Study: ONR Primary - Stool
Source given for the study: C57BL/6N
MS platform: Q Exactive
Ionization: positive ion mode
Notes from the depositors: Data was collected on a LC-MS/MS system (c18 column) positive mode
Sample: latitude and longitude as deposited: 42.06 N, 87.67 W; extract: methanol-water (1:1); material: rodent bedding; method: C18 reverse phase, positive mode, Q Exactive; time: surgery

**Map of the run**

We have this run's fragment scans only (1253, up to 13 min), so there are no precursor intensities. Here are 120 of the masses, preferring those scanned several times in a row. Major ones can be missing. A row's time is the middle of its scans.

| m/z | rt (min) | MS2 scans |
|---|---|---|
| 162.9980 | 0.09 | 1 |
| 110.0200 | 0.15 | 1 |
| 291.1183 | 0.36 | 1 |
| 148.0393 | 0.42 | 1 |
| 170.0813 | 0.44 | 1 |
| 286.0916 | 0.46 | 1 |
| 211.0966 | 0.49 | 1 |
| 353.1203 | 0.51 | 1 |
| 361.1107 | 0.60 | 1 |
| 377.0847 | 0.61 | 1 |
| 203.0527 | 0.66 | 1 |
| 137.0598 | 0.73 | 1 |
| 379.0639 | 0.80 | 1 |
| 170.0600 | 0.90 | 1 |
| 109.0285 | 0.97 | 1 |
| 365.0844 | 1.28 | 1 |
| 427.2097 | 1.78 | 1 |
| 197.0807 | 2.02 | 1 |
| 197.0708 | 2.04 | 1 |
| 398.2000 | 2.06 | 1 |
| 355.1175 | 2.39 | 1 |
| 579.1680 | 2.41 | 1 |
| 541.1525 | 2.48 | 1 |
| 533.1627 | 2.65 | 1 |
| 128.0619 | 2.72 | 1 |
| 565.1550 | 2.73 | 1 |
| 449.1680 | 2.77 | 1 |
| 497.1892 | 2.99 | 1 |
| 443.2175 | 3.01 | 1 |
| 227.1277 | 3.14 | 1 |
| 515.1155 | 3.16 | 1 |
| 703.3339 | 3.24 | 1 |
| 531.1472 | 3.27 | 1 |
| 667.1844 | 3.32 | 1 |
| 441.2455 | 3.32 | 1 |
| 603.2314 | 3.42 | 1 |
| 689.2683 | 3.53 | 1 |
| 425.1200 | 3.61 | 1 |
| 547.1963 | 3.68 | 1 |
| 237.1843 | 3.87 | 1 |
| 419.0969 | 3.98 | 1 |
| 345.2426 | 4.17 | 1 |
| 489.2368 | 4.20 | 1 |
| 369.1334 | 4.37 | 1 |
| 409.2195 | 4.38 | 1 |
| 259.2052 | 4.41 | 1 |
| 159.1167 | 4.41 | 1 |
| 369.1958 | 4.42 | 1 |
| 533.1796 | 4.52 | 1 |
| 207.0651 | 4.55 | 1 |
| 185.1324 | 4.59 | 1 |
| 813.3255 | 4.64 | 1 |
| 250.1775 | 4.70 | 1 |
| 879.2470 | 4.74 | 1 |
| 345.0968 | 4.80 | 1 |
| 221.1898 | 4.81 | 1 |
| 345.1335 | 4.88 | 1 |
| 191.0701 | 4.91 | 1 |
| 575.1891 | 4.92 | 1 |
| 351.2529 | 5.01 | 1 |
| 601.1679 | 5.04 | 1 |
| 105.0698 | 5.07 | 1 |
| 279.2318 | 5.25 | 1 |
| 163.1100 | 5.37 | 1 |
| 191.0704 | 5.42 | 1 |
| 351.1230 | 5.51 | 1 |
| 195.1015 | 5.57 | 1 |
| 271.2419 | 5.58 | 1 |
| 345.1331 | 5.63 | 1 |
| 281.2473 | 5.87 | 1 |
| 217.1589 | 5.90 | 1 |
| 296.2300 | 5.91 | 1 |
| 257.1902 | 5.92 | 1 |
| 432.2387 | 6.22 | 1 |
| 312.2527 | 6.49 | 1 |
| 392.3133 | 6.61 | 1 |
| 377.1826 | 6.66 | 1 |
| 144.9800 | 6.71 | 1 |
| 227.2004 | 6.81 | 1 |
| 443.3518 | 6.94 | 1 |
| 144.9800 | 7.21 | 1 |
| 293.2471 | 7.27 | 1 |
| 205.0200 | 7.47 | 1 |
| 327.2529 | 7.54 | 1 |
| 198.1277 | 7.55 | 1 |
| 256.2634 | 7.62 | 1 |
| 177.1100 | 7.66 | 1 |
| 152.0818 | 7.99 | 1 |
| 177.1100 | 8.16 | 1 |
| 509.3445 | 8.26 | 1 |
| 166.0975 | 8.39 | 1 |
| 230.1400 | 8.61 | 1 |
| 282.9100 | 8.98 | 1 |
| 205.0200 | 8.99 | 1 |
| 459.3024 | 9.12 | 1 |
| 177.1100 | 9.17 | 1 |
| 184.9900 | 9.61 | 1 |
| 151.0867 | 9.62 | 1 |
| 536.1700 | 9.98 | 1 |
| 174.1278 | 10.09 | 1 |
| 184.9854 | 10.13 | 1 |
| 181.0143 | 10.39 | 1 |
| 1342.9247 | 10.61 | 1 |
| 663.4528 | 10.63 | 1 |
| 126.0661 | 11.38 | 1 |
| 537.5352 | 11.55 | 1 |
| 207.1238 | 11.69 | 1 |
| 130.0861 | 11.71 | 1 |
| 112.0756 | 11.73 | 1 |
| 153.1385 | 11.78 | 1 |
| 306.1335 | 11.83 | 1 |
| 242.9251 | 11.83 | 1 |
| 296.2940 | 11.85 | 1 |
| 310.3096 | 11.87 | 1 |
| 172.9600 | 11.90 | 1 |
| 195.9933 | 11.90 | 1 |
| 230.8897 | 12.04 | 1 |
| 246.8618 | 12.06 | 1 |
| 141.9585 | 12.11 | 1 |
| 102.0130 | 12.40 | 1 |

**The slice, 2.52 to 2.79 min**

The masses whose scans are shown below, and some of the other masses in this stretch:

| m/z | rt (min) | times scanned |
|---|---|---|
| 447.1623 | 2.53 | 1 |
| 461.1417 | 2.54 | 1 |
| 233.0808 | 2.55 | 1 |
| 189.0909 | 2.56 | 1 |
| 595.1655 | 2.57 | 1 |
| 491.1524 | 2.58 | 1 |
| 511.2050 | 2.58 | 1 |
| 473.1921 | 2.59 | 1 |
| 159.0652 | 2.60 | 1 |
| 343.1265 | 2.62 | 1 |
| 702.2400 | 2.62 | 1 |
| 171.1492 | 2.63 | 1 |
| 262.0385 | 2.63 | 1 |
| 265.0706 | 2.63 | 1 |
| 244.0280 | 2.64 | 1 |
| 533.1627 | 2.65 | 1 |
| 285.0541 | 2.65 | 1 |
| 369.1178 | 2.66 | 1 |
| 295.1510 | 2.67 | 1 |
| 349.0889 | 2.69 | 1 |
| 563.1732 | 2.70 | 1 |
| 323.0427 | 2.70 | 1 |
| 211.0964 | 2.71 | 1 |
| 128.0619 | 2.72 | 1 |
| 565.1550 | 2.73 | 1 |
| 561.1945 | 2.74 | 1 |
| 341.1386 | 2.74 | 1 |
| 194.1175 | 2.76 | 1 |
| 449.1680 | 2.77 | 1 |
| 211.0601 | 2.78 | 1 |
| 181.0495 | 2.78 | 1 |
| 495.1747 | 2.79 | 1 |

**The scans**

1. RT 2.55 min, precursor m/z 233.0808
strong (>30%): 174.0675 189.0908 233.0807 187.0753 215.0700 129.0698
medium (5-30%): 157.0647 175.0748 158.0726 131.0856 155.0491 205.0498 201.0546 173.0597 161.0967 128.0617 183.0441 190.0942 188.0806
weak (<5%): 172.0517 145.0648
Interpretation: Likely formula C13H12O4 ([M+H]+, ion C13H13O4+). Confidence 0.94.
Assigned peaks:
  233.0807 precursor
  215.0700 C13H11O3+ (H2O lost)
  205.0498 C11H9O4+ (C2H4 lost)
  201.0546 C12H9O3+ (CH4O lost)
  189.0908 C12H13O2+ (CO2 lost)
  187.0753 C12H11O2+ (CH2O2 lost)
  183.0441 C12H7O2+
  175.0748 C11H11O2+ (C2H2O2 lost)
  174.0675 C11H10O2+•
  173.0597 C11H9O2+ (C2H4O2 lost)
  161.0967 C11H13O+ (C2O3 lost)
  158.0726 C11H10O+•
  157.0647 C11H9O+ (C2H4O3 lost)
  155.0491 C11H7O+ (C2H6O3 lost)
  145.0648 C10H9O+ (C3H4O3 lost)
  131.0856 C10H11+
  129.0698 C10H9+

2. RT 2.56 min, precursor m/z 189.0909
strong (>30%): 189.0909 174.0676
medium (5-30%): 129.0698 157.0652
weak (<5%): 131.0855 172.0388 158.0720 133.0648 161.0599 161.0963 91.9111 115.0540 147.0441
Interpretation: Ion formula C12H13O2+; adduct and structure open. Confidence 1.00.
Assigned peaks:
  189.0909 precursor
  174.0676 C11H10O2+•
  161.0963 C11H13O+ (CO lost)
  161.0599 C10H9O2+ (C2H4 lost)
  157.0652 C11H9O+ (CH4O lost)
  147.0441 C9H7O2+ (C3H6 lost)
  133.0648 C9H9O+ (C3H4O lost)
  131.0855 C10H11+ (C2H2O2 lost)
  129.0698 C10H9+ (C2H4O2 lost)
  115.0540 C9H7+ (C3H6O2 lost)

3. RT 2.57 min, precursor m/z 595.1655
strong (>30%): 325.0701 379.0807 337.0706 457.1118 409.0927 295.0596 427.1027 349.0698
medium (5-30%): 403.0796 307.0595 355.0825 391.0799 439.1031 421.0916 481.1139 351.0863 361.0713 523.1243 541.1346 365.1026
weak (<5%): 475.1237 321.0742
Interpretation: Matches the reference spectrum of Vicenin 2. Formula C27H30O15, ion [M+H]+, structure O=c1cc(-c2ccc(O)cc2)oc2c(C3OC(CO)C(O)C(O)C3O)c(O)c(C3OC(CO)C(O)C(O)C3O)c(O)c12. The spectrum does not separate it from 5,7-dihydroxy-3-(4-hydroxyphenyl)-6,8-bis[3,4,5-trihydroxy-6-(hydroxymethyl)oxan-2-yl]chromen-4-one (O=c1c(-c2ccc(O)cc2)coc2c(C3OC(CO)C(O)C(O)C3O)c(O)c(C3OC(CO)C(O)C(O)C3O)c(O)c12). Belongs to Phenylpropanoids and polyketides / Flavonoids.
Assigned peaks:
  541.1346 C27H25O12+ (3 H2O lost)
  523.1243 C27H23O11+
  481.1139 C25H21O10+
  457.1118 C23H21O10+
  427.1027 C22H19O9+
  365.1026 C21H17O6+
  337.0706 C19H13O6+
  325.0701 C18H13O6+
  307.0595 C18H11O5+
  295.0596 C17H11O5+

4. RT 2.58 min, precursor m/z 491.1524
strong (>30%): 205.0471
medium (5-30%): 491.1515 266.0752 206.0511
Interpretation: Likely formula C22H28O11 ([M+Na]+, ion C22H28NaO11+). Confidence 0.97.
Assigned peaks:
  491.1515 precursor
  266.0752 C11H15NaO6+•
  205.0471 C9H10NaO4+
Structure candidates for C22H28O11 [M+Na]+, most likely first:
  COc1cc(C(=O)C(CO)Oc2c(OC)cc(C(O)C(O)CO)cc2OC)cc(OC)c1O (in silico): 0.19
  not listed: 0.81

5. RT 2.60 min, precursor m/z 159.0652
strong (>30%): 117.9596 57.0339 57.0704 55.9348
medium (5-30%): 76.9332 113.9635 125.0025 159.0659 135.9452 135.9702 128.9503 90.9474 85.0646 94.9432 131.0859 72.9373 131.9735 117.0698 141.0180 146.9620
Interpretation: Best ion formula, uncertain: C7H11O4+. A better scan would help confirm this.

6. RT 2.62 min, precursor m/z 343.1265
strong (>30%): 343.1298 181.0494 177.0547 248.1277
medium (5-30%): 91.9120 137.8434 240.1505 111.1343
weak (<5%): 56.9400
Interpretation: Candidate ion formulas, none certain: C16H20N2NaO5+, score 0.14.

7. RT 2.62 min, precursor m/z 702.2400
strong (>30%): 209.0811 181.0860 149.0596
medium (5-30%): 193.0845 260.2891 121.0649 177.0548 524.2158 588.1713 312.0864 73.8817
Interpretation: Small ions: 121.0649 C8H9O+.

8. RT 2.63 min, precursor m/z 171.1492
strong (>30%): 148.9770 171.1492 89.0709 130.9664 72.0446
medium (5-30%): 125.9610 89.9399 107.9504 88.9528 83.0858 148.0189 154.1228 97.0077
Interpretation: Best ion formula, uncertain: C9H19N2O+. Some main peaks are unassigned, so the spectrum may be mixed.

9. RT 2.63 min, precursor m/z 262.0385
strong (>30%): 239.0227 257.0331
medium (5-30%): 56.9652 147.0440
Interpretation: Reads as metal adduct ion. Confidence 0.54.

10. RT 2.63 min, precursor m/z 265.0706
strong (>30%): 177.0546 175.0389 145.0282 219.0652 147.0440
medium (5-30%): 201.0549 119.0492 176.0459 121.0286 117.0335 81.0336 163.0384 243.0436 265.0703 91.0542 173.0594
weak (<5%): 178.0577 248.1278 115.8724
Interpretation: Ion formula C13H13O6+; adduct and structure open. Confidence 0.99.
Assigned peaks:
  265.0703 precursor
  219.0652 C12H11O4+ (CH2O2 lost)
  201.0549 C12H9O3+ (CH2O2 + H2O lost)
  177.0546 C10H9O3+ (C3H4O3 lost)
  176.0459 C10H8O3+•
  175.0389 C10H7O3+ (C3H6O3 lost)
  173.0594 C11H9O2+ (C2H4O4 lost)
  163.0384 C9H7O3+
  147.0440 C9H7O2+
  145.0282 C9H5O2+
  121.0286 C7H5O2+
  119.0492 C8H7O+
  117.0335 C8H5O+
  91.0542 C7H7+
  81.0336 C5H5O+

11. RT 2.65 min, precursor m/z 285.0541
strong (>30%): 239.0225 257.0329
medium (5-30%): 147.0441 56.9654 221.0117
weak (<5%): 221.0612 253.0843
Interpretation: Reads as metal adduct ion. Confidence 0.52.

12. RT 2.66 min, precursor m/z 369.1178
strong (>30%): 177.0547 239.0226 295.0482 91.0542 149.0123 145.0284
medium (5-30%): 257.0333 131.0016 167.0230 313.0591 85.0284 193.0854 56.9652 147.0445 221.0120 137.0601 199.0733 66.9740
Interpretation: Best ion formula, uncertain: C17H21O9+. Some main peaks are unassigned, so the spectrum may be mixed.

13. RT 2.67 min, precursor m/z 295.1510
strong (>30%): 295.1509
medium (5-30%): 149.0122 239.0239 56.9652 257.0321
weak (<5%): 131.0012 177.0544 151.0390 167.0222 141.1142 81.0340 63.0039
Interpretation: Best ion formula, uncertain: C14H24NaO5+. Another ion of the same compound would help confirm this.

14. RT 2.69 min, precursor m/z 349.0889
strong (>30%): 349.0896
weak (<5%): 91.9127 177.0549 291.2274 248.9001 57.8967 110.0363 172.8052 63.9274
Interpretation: Best ion formula, uncertain: C15H18NaO8+. A better scan would help confirm this.

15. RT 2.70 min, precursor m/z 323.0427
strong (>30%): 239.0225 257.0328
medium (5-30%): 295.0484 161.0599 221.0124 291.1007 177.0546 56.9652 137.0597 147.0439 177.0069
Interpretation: Neutral losses: CO to 295.0484. Small ions: 137.0597 C8H9O2+.

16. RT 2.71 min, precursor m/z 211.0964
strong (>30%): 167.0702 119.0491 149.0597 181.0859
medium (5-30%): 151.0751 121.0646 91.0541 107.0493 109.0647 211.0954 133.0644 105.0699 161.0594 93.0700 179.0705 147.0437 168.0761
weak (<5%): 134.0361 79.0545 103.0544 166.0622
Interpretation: Ion formula C11H15O4+; adduct and structure open. A better scan would help confirm this. Confidence 0.96.
Assigned peaks:
  211.0954 precursor
  181.0859 C10H13O3+ (CH2O lost)
  179.0705 C10H11O3+ (CH4O lost)
  167.0702 C9H11O3+ (C2H4O lost)
  161.0594 C10H9O2+
  151.0751 C9H11O2+ (C2H4O2 lost)
  149.0597 C9H9O2+ (C2H6O2 lost)
  147.0437 C9H7O2+
  133.0644 C9H9O+ (C2H6O3 lost)
  121.0646 C8H9O+ (C3H6O3 lost)
  119.0491 C8H7O+ (C3H8O3 lost)
  109.0647 C7H9O+
  107.0493 C7H7O+
  105.0699 C8H9+
  103.0544 C8H7+
  93.0700 C7H9+
  91.0541 C7H7+
  79.0545 C6H7+

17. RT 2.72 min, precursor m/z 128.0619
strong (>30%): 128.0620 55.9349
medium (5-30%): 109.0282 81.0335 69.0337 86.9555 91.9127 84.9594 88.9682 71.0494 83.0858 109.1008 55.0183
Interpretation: Reads as inorganic or metal-containing ion. A better scan would help confirm this. Confidence 0.78.

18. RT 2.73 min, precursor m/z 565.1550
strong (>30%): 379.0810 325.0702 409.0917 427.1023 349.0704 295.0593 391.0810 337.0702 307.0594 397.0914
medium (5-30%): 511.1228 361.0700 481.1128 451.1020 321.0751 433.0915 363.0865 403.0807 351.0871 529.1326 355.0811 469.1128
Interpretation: Neutral formula C26H28O14 ([M+H]+); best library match Isoschaftoside, SMILES O=c1cc(-c2ccc(O)cc2)oc2c(C3OC(CO)C(O)C(O)C3O)c(O)c(C3OCC(O)C(O)C3O)c(O)c12. Ambiguous: Schaftoside (O=c1cc(-c2ccc(O)cc2)oc2c(C3OCC(O)C(O)C3O)c(O)c(C3OC(CO)C(O)C(O)C3O)c(O)c12) fits too. Compound class: Phenylpropanoids and polyketides > Flavonoids.
Assigned peaks:
  529.1326 C26H25O12+ (2 H2O lost)
  511.1228 C26H23O11+ (3 H2O lost)
  481.1128 C25H21O10+
  469.1128 C24H21O10+
  451.1020 C24H19O9+
  433.0915 C24H17O8+
  427.1023 C22H19O9+
  403.0807 C23H15O7+
  397.0914 C21H17O8+
  355.0811 C19H15O7+
  351.0871 C20H15O6+
  337.0702 C19H13O6+
  325.0702 C18H13O6+
  321.0751 C19H13O5+
  307.0594 C18H11O5+
  295.0593 C17H11O5+

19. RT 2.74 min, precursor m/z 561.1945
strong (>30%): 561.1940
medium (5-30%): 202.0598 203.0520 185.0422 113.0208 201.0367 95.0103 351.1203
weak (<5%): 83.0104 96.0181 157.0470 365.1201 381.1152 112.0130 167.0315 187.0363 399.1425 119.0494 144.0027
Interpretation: [M+Na]+ of C26H34O12; a weak lead is COc1cc(C(OC2OC(CO)C(O)C(O)C2O)C(CO)Oc2ccc(C=CCO)cc2OC)ccc1O or something close to it. Confidence 0.52. Likely class: Organooxygen compounds.
Assigned peaks:
  561.1940 precursor
  381.1152 C16H22NaO9+
  365.1201 C16H22NaO8+
  351.1203 C19H20NaO5+
  203.0520 C6H12NaO6+
  202.0598 C10H11NaO3+•
  201.0367 C6H10NaO6+
  187.0363 C9H8NaO3+
  185.0422 C6H10NaO5+
  167.0315 C6H8NaO4+
  157.0470 C5H10NaO4+
  119.0494 C8H7O+
  113.0208 C3H6NaO3+
  95.0103 C3H4NaO2+
  83.0104 C2H4NaO2+
Structure candidates for C26H34O12 [M+Na]+, most likely first:
  COc1cc(C(OC2OC(CO)C(O)C(O)C2O)C(CO)Oc2ccc(C=CCO)cc2OC)ccc1O: 0.23
  COc1ccc(C(OC2OC(CO)C(O)C(O)C2O)C(CO)Oc2ccc(C=CCO)cc2OC)cc1O: 0.10
  Citrusin A, COc1cc(C=CCO)ccc1OC(CO)C(O)c1ccc(OC2OC(CO)C(O)C(O)C2O)c(OC)c1: 0.06
  COc1cc(C(O)C(COC2OC(CO)C(O)C(O)C2O)Oc2ccc(C=CCO)cc2OC)ccc1O: 0.05
  not listed: 0.56

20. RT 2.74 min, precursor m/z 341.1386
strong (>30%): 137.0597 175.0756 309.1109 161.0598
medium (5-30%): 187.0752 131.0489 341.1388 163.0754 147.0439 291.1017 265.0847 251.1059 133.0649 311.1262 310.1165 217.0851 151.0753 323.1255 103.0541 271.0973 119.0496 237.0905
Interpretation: Ion formula C20H21O5+; adduct and structure open. Confidence 1.00.
Assigned peaks:
  341.1388 precursor
  291.1017 C19H15O3+
  271.0973 C16H15O4+ (C4H6O lost)
  251.1059 C17H15O2+ (C3H6O3 lost)
  237.0905 C16H13O2+
  217.0851 C13H13O3+
  187.0752 C12H11O2+
  175.0756 C11H11O2+
  163.0754 C10H11O2+
  161.0598 C10H9O2+
  151.0753 C9H11O2+
  147.0439 C9H7O2+
  137.0597 C8H9O2+
  133.0649 C9H9O+
  131.0489 C9H7O+
  119.0496 C8H7O+
  103.0541 C8H7+

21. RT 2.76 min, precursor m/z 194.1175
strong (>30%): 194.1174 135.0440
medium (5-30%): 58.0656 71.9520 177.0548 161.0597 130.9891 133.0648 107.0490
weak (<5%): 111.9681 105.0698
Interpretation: Likely formula C11H16NO2 ([M]+, ion C11H16NO2+). Confidence 0.79.
Assigned peaks:
  194.1174 precursor
  135.0440 C8H7O2+ (C3H9N lost)
  133.0648 C9H9O+ (C2H7NO lost)
  107.0490 C7H7O+ (C4H9NO lost)
  105.0698 C8H9+ (C3H7NO2 lost)
  58.0656 C3H8N+
Structure candidates for C11H16NO2 [M]+, most likely first:
  (4-carboxyphenyl)methyl-trimethylazanium, C[N+](C)(C)Cc1ccc(C(=O)O)cc1: 0.48
  (3-carboxyphenyl)methyl-trimethylazanium, C[N+](C)(C)Cc1cccc(C(=O)O)c1: 0.03
  not listed: 0.49

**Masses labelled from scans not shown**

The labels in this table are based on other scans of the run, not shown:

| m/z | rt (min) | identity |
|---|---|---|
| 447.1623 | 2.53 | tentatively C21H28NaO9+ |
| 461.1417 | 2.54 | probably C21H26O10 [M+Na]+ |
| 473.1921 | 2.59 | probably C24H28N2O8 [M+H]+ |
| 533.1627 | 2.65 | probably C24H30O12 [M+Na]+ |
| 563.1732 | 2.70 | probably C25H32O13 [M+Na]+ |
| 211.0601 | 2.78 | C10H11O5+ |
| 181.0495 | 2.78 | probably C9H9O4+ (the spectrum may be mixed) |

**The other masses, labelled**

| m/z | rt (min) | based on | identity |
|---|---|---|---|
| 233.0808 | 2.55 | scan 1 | probably C13H12O4 [M+H]+ |
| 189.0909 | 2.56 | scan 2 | C12H13O2+ |
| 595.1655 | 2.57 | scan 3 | putatively Vicenin 2 or an isomer, C27H30O15 [M+H]+ |
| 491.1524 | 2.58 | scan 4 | probably C22H28O11 [M+Na]+ |
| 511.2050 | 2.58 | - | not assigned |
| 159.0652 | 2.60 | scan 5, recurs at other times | tentatively C7H11O4+ (perhaps background, or a peak's tail) |
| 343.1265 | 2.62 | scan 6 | not assigned |
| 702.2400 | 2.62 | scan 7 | not assigned |
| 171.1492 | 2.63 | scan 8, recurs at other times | tentatively C9H19N2O+ (the spectrum may be mixed) (perhaps background, or a peak's tail) |
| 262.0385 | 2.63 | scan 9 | probably a metal adduct ion |
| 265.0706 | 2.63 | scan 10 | C13H13O6+ |
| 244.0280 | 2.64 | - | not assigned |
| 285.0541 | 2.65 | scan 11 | probably a metal adduct ion |
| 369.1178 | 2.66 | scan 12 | tentatively C17H21O9+ (the spectrum may be mixed) |
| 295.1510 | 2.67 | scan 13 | tentatively C14H24NaO5+ |
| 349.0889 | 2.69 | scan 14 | tentatively C15H18NaO8+ |
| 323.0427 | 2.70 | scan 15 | not assigned |
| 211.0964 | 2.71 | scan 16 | probably C11H15O4+ |
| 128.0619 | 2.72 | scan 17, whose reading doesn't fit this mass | not assigned |
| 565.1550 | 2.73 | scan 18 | putatively Isoschaftoside or an isomer, C26H28O14 [M+H]+ |
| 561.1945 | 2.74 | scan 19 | tentatively COc1cc(C(OC2OC(CO)C(O)C(O)C2O)C(CO)Oc2ccc(C=CCO)cc2OC)ccc1O or an isomer, C26H34O12 [M+Na]+ |
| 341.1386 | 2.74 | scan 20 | C20H21O5+ |
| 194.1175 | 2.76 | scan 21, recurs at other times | probably C11H16NO2 [M]+ (perhaps background, or a peak's tail) |
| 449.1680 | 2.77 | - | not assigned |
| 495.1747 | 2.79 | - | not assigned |